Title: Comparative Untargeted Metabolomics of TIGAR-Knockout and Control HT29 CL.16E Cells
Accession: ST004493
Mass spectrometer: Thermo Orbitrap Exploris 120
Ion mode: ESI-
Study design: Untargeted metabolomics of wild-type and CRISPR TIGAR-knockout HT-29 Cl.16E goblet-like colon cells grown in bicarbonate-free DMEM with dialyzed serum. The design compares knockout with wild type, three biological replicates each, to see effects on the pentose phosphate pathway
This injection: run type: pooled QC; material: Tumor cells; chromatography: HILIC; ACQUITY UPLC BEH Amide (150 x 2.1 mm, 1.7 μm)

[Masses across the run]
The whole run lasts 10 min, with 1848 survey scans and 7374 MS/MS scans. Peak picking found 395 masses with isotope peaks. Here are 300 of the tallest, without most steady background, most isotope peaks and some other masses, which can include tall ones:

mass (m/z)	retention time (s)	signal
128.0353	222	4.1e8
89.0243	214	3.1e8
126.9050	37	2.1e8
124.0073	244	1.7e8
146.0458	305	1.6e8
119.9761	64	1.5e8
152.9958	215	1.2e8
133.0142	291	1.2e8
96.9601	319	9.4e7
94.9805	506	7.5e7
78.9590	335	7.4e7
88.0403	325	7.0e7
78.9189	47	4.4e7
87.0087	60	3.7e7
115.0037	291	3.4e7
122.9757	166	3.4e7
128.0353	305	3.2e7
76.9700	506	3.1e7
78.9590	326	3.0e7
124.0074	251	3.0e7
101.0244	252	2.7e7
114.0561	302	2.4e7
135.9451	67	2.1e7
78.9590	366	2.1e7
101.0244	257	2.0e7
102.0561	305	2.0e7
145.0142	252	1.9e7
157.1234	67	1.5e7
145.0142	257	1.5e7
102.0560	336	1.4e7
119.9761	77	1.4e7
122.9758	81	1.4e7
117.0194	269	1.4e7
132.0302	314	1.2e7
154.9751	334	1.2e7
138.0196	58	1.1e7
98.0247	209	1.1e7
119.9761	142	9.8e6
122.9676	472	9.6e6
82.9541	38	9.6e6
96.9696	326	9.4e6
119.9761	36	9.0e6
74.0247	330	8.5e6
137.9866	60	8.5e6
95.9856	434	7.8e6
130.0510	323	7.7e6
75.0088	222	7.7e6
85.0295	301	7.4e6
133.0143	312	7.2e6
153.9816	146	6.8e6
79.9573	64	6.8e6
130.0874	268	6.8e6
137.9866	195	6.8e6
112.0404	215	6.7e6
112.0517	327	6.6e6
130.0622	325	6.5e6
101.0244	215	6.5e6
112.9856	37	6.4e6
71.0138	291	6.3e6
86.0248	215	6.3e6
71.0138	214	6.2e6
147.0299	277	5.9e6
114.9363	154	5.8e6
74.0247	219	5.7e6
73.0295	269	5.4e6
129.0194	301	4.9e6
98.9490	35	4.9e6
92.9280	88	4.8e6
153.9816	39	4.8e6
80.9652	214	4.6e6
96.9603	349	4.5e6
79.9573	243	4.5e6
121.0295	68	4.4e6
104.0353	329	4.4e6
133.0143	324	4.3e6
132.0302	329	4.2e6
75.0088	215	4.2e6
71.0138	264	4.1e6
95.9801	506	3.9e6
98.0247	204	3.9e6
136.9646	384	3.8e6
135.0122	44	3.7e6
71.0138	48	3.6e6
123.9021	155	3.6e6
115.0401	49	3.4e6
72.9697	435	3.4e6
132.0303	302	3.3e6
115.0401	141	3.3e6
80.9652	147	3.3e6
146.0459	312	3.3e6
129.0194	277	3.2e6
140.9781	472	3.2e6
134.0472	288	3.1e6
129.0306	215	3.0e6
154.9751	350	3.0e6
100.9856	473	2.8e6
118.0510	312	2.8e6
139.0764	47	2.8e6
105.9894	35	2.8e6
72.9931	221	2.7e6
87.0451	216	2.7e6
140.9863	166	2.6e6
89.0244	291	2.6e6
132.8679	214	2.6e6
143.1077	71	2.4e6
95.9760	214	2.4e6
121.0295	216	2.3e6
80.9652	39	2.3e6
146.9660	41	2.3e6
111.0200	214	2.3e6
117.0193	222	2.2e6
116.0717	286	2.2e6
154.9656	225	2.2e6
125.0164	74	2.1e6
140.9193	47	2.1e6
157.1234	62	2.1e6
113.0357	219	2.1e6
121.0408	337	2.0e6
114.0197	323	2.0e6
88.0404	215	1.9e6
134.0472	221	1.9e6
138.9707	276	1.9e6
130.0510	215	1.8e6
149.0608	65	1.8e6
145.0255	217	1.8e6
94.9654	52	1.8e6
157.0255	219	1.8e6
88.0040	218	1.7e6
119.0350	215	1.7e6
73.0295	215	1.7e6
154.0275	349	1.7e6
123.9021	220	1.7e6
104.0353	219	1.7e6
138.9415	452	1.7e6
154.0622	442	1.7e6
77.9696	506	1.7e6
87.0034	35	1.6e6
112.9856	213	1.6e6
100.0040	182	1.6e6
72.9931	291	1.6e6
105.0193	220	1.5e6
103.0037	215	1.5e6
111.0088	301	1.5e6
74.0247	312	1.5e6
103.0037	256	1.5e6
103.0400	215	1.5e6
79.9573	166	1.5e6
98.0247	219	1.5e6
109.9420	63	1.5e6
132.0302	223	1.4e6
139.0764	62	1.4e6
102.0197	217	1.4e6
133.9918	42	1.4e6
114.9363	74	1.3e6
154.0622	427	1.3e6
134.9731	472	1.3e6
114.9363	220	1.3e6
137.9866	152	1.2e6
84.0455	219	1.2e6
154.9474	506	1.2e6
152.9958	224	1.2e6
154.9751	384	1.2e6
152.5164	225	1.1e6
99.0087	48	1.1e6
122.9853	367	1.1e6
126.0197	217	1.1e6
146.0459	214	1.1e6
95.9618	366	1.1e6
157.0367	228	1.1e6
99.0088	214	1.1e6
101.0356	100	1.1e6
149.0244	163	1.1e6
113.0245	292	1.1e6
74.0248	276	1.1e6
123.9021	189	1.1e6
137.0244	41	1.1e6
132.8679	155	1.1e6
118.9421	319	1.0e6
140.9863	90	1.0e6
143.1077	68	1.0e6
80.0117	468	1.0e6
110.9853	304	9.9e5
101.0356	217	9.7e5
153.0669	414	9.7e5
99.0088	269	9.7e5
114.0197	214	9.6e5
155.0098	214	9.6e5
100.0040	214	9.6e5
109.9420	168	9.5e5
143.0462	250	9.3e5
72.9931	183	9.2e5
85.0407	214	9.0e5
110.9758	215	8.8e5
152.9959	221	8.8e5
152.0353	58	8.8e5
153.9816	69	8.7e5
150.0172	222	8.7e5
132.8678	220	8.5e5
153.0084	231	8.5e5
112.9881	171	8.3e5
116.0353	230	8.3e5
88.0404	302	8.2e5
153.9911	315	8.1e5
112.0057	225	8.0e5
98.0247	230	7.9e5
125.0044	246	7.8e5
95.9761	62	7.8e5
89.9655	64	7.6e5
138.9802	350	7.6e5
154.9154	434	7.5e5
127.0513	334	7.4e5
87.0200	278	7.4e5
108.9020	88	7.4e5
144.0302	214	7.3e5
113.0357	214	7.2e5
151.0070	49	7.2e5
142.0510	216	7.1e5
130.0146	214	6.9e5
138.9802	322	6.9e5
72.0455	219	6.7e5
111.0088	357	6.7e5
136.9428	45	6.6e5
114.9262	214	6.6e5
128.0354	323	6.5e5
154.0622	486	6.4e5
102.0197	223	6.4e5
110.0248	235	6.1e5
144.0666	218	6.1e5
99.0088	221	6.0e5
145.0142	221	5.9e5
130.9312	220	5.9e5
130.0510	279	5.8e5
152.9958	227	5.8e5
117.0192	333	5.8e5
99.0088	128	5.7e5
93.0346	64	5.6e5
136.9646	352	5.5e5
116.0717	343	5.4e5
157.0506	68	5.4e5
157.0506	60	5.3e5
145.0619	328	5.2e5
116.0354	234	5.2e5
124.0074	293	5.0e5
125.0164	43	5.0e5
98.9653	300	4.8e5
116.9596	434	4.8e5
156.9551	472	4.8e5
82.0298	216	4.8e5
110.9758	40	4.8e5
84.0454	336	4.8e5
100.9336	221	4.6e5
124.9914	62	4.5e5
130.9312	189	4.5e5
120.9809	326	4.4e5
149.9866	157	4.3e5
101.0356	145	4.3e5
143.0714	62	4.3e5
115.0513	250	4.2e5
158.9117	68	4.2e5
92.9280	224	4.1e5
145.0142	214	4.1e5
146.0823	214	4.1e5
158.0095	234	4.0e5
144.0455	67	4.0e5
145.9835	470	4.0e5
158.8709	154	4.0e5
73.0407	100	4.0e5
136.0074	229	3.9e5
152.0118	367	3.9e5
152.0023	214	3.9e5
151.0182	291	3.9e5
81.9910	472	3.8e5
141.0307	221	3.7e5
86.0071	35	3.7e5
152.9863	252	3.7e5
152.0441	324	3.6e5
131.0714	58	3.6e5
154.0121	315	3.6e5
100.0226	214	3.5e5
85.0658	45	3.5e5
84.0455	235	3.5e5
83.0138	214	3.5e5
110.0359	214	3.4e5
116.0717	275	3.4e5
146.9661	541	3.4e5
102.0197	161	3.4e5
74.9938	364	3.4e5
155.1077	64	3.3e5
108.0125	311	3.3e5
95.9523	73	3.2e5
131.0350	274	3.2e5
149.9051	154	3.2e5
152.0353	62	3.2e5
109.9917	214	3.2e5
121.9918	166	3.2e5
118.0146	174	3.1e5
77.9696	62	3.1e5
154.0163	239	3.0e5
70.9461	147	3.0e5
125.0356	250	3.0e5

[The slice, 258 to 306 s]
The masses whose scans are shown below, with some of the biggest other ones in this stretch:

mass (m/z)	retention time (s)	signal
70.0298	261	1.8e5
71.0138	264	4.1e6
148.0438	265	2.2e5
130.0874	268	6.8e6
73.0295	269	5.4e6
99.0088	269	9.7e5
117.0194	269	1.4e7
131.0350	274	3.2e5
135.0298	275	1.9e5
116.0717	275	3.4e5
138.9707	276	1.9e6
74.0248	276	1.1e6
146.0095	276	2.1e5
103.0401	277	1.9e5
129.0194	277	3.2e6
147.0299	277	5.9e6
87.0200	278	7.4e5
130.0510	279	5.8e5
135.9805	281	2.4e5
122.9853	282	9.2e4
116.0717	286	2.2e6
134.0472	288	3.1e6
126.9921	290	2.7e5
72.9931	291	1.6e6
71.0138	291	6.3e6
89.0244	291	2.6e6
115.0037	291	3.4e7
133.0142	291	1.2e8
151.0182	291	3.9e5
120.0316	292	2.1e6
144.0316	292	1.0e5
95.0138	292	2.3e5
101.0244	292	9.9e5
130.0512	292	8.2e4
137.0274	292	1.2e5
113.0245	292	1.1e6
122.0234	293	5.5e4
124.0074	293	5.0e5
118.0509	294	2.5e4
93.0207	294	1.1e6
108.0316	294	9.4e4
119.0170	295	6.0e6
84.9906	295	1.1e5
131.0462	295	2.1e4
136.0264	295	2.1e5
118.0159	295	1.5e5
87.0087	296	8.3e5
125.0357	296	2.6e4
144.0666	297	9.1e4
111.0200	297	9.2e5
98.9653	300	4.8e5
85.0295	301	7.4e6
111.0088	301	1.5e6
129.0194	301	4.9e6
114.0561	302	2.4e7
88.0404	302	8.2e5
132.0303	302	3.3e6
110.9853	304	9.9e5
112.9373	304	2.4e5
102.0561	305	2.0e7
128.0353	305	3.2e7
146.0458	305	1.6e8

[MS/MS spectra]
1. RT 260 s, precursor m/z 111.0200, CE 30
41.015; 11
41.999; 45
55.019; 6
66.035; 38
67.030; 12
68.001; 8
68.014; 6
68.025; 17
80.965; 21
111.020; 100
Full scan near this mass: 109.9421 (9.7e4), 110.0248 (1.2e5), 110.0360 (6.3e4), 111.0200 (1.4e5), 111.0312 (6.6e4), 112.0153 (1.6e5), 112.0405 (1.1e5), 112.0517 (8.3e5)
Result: C4H3N2O2-; most likely C4H4N2O2 as [M-H]-. No structure assigned.
Possible structures for C4H4N2O2 [M-H]- (probability): 23% Uracil, O=c1cc[nH]c(=O)[nH]1; 8% 5-methylimidazole-2,4-dione, CC1=NC(=O)NC1=O; 69% not listed
Peaks: 41.999 = CNO-; 55.019 = C3H3O-; 67.030 = C3H3N2-; 68.001 = C2N2O-•; 68.014 = C3H2NO-; 111.020 = C4H3N2O2- precursor

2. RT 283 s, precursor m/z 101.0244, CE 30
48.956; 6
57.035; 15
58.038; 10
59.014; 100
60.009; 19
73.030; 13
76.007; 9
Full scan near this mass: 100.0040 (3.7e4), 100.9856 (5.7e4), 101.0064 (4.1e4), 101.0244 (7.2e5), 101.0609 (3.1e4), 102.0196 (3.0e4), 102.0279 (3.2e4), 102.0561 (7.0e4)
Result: Ion formula C4H5O3-; adduct and structure open.
Peaks: 57.035 = C3H5O-; 59.014 = C2H3O2-; 73.030 = C3H5O2-

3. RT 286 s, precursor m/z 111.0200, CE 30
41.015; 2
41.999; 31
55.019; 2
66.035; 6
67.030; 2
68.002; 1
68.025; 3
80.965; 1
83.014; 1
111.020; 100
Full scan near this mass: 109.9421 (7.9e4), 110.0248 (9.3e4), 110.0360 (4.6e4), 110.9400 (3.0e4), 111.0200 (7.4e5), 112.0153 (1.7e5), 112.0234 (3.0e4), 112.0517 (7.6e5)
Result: Ion formula C4H3N2O2-; adduct and structure open.
Peaks: 41.999 = CNO-; 55.019 = C3H3O-; 67.030 = C3H3N2-; 111.020 = C4H3N2O2- precursor

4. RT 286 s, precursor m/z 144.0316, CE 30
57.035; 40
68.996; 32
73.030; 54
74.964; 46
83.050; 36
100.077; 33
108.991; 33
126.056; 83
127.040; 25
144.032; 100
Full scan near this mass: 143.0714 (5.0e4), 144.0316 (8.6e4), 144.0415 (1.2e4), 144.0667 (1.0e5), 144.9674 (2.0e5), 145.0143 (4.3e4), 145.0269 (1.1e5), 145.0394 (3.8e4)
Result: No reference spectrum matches. No formula scored well. Low-mass fragments fit 73.030 C3H5O2-, 57.035 C3H5O-. The spectrum may be mixed.

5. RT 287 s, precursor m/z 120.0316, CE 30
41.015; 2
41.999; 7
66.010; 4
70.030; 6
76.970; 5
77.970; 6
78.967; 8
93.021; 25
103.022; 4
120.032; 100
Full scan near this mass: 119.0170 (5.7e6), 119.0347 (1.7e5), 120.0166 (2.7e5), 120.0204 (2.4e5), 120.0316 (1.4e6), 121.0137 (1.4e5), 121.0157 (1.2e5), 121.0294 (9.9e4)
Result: Ion formula C4H2N5-; adduct and structure open.

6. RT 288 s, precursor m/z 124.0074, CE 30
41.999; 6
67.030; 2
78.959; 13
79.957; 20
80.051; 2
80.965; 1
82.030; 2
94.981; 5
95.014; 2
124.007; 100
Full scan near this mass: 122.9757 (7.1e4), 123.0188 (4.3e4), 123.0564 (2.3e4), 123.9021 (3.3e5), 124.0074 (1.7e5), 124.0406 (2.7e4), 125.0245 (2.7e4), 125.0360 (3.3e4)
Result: Ion formula C2H6NO3S-; adduct and structure open.
Peaks: 41.999 = CNO-; 94.981 = CH3O3S-; 124.007 = C2H6NO3S- precursor

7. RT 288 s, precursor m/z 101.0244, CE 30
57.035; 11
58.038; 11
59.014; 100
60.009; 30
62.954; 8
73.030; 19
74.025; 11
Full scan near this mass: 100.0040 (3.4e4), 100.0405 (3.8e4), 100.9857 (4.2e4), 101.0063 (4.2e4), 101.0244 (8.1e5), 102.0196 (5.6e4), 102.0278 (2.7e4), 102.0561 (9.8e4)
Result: Ion formula C4H5O3-; adduct and structure open.
Peaks: 57.035 = C3H5O-; 59.014 = C2H3O2-; 73.030 = C3H5O2-

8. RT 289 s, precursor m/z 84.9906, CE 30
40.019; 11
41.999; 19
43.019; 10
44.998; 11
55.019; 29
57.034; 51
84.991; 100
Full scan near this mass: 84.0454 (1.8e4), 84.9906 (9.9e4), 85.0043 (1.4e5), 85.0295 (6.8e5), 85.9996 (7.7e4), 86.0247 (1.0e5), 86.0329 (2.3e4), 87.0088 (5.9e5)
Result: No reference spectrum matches. No formula scored well. The spectrum may be mixed.

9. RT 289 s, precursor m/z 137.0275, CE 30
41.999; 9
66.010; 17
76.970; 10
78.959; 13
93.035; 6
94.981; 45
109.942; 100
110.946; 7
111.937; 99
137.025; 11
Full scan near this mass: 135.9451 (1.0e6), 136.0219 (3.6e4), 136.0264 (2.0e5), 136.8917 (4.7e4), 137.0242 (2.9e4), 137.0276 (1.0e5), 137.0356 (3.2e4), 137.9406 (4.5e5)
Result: Likely inorganic or metal-containing ion. The spectrum may be mixed.

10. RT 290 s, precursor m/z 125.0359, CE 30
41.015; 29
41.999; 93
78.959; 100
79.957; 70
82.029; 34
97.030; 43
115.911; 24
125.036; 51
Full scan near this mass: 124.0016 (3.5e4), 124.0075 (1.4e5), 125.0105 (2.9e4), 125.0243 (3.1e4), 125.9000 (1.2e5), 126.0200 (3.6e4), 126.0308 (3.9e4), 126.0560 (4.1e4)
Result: C5H5N2O2-; most likely C5H6N2O2 as [M-H]-. No structure assigned.

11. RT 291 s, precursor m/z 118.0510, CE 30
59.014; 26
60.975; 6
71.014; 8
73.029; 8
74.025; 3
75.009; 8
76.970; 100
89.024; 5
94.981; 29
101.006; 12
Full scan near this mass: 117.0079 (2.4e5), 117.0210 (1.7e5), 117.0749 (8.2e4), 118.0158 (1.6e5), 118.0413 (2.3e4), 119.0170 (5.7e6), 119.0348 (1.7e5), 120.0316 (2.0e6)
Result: Tentative composition C4H8NO3-. Much of the strong signal is not assigned to this ion.

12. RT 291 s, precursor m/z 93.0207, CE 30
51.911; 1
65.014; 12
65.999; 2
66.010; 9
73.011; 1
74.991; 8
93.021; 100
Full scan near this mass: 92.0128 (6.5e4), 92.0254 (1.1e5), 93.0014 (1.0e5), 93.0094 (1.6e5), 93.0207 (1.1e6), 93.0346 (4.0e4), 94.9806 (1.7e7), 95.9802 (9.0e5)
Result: C3HN4-; most likely C3H2N4 as [M-H]-. No structure assigned.

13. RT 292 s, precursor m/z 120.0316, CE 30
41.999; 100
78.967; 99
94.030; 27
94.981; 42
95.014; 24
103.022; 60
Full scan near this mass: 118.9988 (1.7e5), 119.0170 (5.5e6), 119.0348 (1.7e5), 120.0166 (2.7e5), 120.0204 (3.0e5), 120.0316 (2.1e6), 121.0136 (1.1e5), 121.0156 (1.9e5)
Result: Ion formula C4H2N5-; adduct and structure open. This scan alone may not settle the call. Much of the strong signal is not assigned to this ion.

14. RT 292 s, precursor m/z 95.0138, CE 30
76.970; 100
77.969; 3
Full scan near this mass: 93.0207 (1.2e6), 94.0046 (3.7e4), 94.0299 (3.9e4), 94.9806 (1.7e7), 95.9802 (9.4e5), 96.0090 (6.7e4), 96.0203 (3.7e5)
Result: Ion formula C5H3O2-; adduct and structure open. This ion alone may not settle the call. The spectrum may be mixed.

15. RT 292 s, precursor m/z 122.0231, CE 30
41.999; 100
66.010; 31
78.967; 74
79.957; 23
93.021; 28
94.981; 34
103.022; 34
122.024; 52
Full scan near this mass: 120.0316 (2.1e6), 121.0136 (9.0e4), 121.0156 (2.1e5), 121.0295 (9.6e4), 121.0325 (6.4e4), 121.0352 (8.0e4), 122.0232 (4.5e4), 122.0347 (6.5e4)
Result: Ion formula C6H4NO2-; adduct and structure open. The spectrum may be mixed.

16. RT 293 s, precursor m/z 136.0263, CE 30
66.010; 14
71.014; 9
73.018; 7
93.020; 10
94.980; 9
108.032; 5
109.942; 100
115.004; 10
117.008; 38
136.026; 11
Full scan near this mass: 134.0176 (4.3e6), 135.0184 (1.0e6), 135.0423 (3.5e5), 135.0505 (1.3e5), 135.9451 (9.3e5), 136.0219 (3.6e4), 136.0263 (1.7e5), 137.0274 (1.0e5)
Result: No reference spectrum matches. No formula scored well. Low-mass fragments fit 71.014 C3H3O2-. The spectrum may be mixed.

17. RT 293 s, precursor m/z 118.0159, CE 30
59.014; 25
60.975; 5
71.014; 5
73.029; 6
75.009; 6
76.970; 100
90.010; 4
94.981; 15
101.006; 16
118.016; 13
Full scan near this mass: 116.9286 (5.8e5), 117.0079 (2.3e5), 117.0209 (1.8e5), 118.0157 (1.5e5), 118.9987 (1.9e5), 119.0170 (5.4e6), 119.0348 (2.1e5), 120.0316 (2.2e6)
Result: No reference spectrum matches. No formula scored well. Low-mass fragments fit 75.009 C2H3O3-, 59.014 C2H3O2-.

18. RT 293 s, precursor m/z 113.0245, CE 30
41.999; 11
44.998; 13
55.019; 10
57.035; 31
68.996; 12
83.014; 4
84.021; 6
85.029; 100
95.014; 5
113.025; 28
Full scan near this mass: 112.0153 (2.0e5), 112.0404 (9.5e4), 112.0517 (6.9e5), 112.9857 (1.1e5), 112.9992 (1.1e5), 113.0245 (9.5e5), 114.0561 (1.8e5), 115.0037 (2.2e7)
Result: Ion formula C5H5O3-; adduct and structure open.
Peaks: 44.998 = CHO2-; 55.019 = C3H3O-; 57.035 = C3H5O-; 85.029 = C4H5O2-; 95.014 = C5H3O2-; 113.025 = C5H5O3- precursor

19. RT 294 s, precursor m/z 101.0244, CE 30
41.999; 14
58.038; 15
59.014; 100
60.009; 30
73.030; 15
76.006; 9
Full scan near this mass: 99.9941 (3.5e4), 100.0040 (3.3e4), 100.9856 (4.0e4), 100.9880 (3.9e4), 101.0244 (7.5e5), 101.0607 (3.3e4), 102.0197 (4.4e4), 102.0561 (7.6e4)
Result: Ion formula C4H5O3-; adduct and structure open. This scan alone may not settle the call.
Peaks: 59.014 = C2H3O2-; 73.030 = C3H5O2-

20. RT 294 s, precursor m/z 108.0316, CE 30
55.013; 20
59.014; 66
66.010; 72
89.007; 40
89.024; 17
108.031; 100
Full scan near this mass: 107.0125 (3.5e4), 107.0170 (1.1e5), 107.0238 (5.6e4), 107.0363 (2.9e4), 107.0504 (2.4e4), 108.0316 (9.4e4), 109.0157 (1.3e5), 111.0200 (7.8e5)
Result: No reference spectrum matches. No formula scored well. Low-mass fragments fit 59.014 C2H3O2-.

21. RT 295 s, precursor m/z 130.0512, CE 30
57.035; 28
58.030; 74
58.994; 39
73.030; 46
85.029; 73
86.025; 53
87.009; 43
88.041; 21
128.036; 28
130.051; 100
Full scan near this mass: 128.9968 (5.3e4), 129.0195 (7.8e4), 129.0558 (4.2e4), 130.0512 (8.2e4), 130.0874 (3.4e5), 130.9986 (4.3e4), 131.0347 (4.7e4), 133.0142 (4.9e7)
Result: Ion formula C5H8NO3-; adduct and structure open. This scan alone may not settle the call. The spectrum may be mixed.
Peaks: 57.035 = C3H5O-; 58.030 = C2H4NO-; 73.030 = C3H5O2-; 85.029 = C4H5O2-; 86.025 = C3H4NO2-; 87.009 = C3H3O3-; 88.041 = C3H6NO2-; 130.051 = C5H8NO3- precursor

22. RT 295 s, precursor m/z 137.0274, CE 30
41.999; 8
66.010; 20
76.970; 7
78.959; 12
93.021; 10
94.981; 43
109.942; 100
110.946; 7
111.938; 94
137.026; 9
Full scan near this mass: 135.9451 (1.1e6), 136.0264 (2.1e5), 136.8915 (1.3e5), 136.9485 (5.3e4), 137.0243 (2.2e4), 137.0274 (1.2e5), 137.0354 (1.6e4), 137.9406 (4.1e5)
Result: Likely inorganic or metal-containing ion. The spectrum may be mixed.

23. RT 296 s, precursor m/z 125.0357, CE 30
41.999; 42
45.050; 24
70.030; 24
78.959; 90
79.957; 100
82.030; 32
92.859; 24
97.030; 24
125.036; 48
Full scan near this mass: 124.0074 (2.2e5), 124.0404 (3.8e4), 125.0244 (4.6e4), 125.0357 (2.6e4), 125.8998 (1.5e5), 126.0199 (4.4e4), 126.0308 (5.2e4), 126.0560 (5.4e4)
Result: Ion formula C5H5N2O2-; adduct and structure open. The spectrum may be mixed.

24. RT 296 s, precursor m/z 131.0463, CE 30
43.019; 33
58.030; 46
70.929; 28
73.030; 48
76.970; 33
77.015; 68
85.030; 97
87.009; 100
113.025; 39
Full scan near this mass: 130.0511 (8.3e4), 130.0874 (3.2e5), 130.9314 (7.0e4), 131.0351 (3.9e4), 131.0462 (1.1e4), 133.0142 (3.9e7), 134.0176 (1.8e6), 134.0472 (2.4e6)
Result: C4H7N2O3-; most likely C4H8N2O3 as [M-H]-. No structure assigned. The spectrum may be mixed.
Peaks: 43.019 = C2H3O-; 58.030 = C2H4NO-; 73.030 = C3H5O2-; 77.015 = C4HN2-; 87.009 = C3H3O3-

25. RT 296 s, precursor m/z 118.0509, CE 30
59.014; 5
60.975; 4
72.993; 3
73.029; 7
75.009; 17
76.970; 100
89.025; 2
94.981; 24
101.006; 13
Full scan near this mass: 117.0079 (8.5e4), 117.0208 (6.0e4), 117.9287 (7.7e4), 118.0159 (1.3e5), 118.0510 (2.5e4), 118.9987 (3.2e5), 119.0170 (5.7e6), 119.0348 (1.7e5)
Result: Tentative composition C4H8NO3-. Much of the strong signal is not assigned to this ion. The spectrum may be mixed.

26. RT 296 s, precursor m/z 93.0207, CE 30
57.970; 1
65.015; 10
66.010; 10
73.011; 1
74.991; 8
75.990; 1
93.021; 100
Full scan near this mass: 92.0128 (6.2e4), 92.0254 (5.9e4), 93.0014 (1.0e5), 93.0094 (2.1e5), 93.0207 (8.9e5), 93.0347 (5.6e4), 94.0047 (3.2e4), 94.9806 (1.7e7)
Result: C3HN4-; most likely C3H2N4 as [M-H]-. No structure assigned.

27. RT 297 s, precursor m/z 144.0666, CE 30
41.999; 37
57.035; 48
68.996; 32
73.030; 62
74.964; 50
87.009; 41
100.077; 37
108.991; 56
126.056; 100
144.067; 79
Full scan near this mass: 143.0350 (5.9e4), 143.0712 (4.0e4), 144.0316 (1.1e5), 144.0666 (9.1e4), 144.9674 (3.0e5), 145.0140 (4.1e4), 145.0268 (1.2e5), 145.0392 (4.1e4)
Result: Ion formula C6H10NO3-; adduct and structure open.
Peaks: 41.999 = CNO-; 57.035 = C3H5O-; 73.030 = C3H5O2-; 87.009 = C3H3O3-; 100.077 = C5H10NO-; 126.056 = C6H8NO2-; 144.067 = C6H10NO3- precursor

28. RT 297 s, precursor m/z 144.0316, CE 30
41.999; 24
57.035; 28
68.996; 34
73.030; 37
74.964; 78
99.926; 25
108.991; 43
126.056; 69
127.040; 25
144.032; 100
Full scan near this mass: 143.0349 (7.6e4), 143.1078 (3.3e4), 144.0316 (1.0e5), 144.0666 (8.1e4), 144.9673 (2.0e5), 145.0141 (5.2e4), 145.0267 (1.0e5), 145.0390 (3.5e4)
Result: Tentative composition C6H2N5-. This spectrum alone may not be enough to confirm it. Much of the strong signal is not assigned to this ion.

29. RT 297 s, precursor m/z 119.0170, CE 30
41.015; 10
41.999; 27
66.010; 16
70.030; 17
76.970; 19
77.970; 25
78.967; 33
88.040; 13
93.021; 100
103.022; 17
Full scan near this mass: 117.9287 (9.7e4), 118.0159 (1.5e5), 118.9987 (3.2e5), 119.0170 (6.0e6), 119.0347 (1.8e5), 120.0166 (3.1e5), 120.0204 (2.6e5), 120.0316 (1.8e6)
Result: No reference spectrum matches. No formula scored well. Losses from the precursor: C3H6 to 76.970.

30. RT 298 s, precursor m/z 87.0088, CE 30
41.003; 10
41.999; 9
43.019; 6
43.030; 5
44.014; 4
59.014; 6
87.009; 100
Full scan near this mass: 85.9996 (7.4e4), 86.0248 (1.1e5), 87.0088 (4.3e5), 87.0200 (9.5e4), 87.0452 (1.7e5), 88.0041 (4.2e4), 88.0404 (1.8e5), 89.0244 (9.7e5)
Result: Ion formula C3H3O3-; adduct and structure open.
Peaks: 41.003 = C2HO-; 43.019 = C2H3O-; 59.014 = C2H3O2-; 87.009 = C3H3O3- precursor

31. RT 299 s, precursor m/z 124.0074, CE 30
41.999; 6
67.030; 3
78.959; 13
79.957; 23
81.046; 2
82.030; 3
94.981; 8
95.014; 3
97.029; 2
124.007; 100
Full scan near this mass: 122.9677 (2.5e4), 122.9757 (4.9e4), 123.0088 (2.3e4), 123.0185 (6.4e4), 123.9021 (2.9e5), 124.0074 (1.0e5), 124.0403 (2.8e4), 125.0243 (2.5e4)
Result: Ion formula C2H6NO3S-; adduct and structure open.
Peaks: 41.999 = CNO-; 94.981 = CH3O3S-; 124.007 = C2H6NO3S- precursor

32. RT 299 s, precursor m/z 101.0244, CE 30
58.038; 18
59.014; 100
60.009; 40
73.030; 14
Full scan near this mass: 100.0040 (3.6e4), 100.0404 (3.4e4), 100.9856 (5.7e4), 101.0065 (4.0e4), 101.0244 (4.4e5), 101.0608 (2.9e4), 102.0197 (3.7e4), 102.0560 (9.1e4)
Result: Ion formula C4H5O3-; adduct and structure open.
Peaks: 59.014 = C2H3O2-; 73.030 = C3H5O2-

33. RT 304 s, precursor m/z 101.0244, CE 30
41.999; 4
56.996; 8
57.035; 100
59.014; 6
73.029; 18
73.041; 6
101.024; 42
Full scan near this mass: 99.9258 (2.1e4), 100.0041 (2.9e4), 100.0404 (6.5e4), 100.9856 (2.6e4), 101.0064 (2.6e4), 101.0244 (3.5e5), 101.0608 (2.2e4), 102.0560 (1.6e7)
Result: Ion formula C4H5O3-; adduct and structure open.
Peaks: 57.035 = C3H5O-; 59.014 = C2H3O2-; 73.029 = C3H5O2-; 101.024 = C4H5O3- precursor

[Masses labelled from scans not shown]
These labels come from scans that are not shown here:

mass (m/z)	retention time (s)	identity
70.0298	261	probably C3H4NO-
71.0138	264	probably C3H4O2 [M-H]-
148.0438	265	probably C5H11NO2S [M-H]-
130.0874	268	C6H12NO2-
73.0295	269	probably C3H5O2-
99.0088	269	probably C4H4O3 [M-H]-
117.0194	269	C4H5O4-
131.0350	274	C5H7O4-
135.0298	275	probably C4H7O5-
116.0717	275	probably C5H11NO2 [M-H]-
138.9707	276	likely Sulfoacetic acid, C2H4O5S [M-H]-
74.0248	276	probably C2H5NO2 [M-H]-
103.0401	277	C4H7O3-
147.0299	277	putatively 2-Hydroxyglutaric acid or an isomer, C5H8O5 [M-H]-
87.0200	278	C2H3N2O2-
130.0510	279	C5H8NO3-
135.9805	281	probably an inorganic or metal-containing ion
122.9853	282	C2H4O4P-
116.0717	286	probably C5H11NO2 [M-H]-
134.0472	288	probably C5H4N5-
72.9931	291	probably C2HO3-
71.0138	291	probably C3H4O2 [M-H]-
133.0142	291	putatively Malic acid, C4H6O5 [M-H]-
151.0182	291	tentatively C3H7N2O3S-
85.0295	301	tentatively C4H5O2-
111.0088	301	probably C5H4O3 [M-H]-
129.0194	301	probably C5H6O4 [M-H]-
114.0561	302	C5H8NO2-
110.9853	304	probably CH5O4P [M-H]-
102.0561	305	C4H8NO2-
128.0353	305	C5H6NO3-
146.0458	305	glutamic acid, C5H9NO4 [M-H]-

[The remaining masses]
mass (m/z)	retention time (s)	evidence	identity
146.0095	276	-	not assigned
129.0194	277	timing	probably [M-H-H2O]- of the molecule that gives 147.0299 (putatively 2-Hydroxyglutaric acid or an isomer)
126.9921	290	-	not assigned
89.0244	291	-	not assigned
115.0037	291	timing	probably [M-H-H2O]- of the molecule that gives 133.0142 (putatively Malic acid)
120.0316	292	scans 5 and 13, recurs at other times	probably C4H2N5- (perhaps background, or a peak's tail)
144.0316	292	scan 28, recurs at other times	tentatively C6H2N5- (the spectrum may be mixed) (perhaps background, or a peak's tail)
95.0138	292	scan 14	probably C5H3O2- (the spectrum may be mixed)
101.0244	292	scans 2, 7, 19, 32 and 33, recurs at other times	C4H5O3- (perhaps background, or a peak's tail)
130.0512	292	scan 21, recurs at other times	probably C5H8NO3- (the spectrum may be mixed) (perhaps background, or a peak's tail)
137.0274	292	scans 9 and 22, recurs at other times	probably an inorganic or metal-containing ion (perhaps background, or a peak's tail)
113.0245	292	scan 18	C5H5O3-
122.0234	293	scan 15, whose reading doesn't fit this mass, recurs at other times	not assigned (perhaps background, or a peak's tail)
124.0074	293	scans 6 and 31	C2H6NO3S-
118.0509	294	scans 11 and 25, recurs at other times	tentatively C4H8NO3- (the spectrum may be mixed) (perhaps background, or a peak's tail)
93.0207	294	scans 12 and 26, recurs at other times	probably C3H2N4 [M-H]- (perhaps background, or a peak's tail)
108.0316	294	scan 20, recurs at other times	not assigned (perhaps background, or a peak's tail)
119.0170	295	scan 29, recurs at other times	not assigned (perhaps background, or a peak's tail)
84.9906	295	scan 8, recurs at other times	not assigned (perhaps background, or a peak's tail)
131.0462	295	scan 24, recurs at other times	probably C4H8N2O3 [M-H]- (the spectrum may be mixed) (perhaps background, or a peak's tail)
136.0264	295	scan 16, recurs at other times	not assigned (perhaps background, or a peak's tail)
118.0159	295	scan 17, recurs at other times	not assigned (perhaps background, or a peak's tail)
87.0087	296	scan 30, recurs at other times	C3H3O3- (perhaps background, or a peak's tail)
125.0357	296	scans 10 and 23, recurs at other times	probably C5H6N2O2 [M-H]- (perhaps background, or a peak's tail)
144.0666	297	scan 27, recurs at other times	C6H10NO3- (perhaps background, or a peak's tail)
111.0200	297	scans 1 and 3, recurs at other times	probably C4H4N2O2 [M-H]- (perhaps background, or a peak's tail)
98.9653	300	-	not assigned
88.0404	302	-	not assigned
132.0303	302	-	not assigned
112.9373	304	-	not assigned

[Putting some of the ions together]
- At 277 s, 2 masses probably come from one molecule, putatively 2-Hydroxyglutaric acid or an isomer (C5H8O5): 147.0299 [M-H]- and 129.0194 [M-H-H2O]-.
- At 291 s, 2 masses probably come from one molecule, putatively Malic acid (C4H6O5): 133.0142 [M-H]- and 115.0037 [M-H-H2O]-.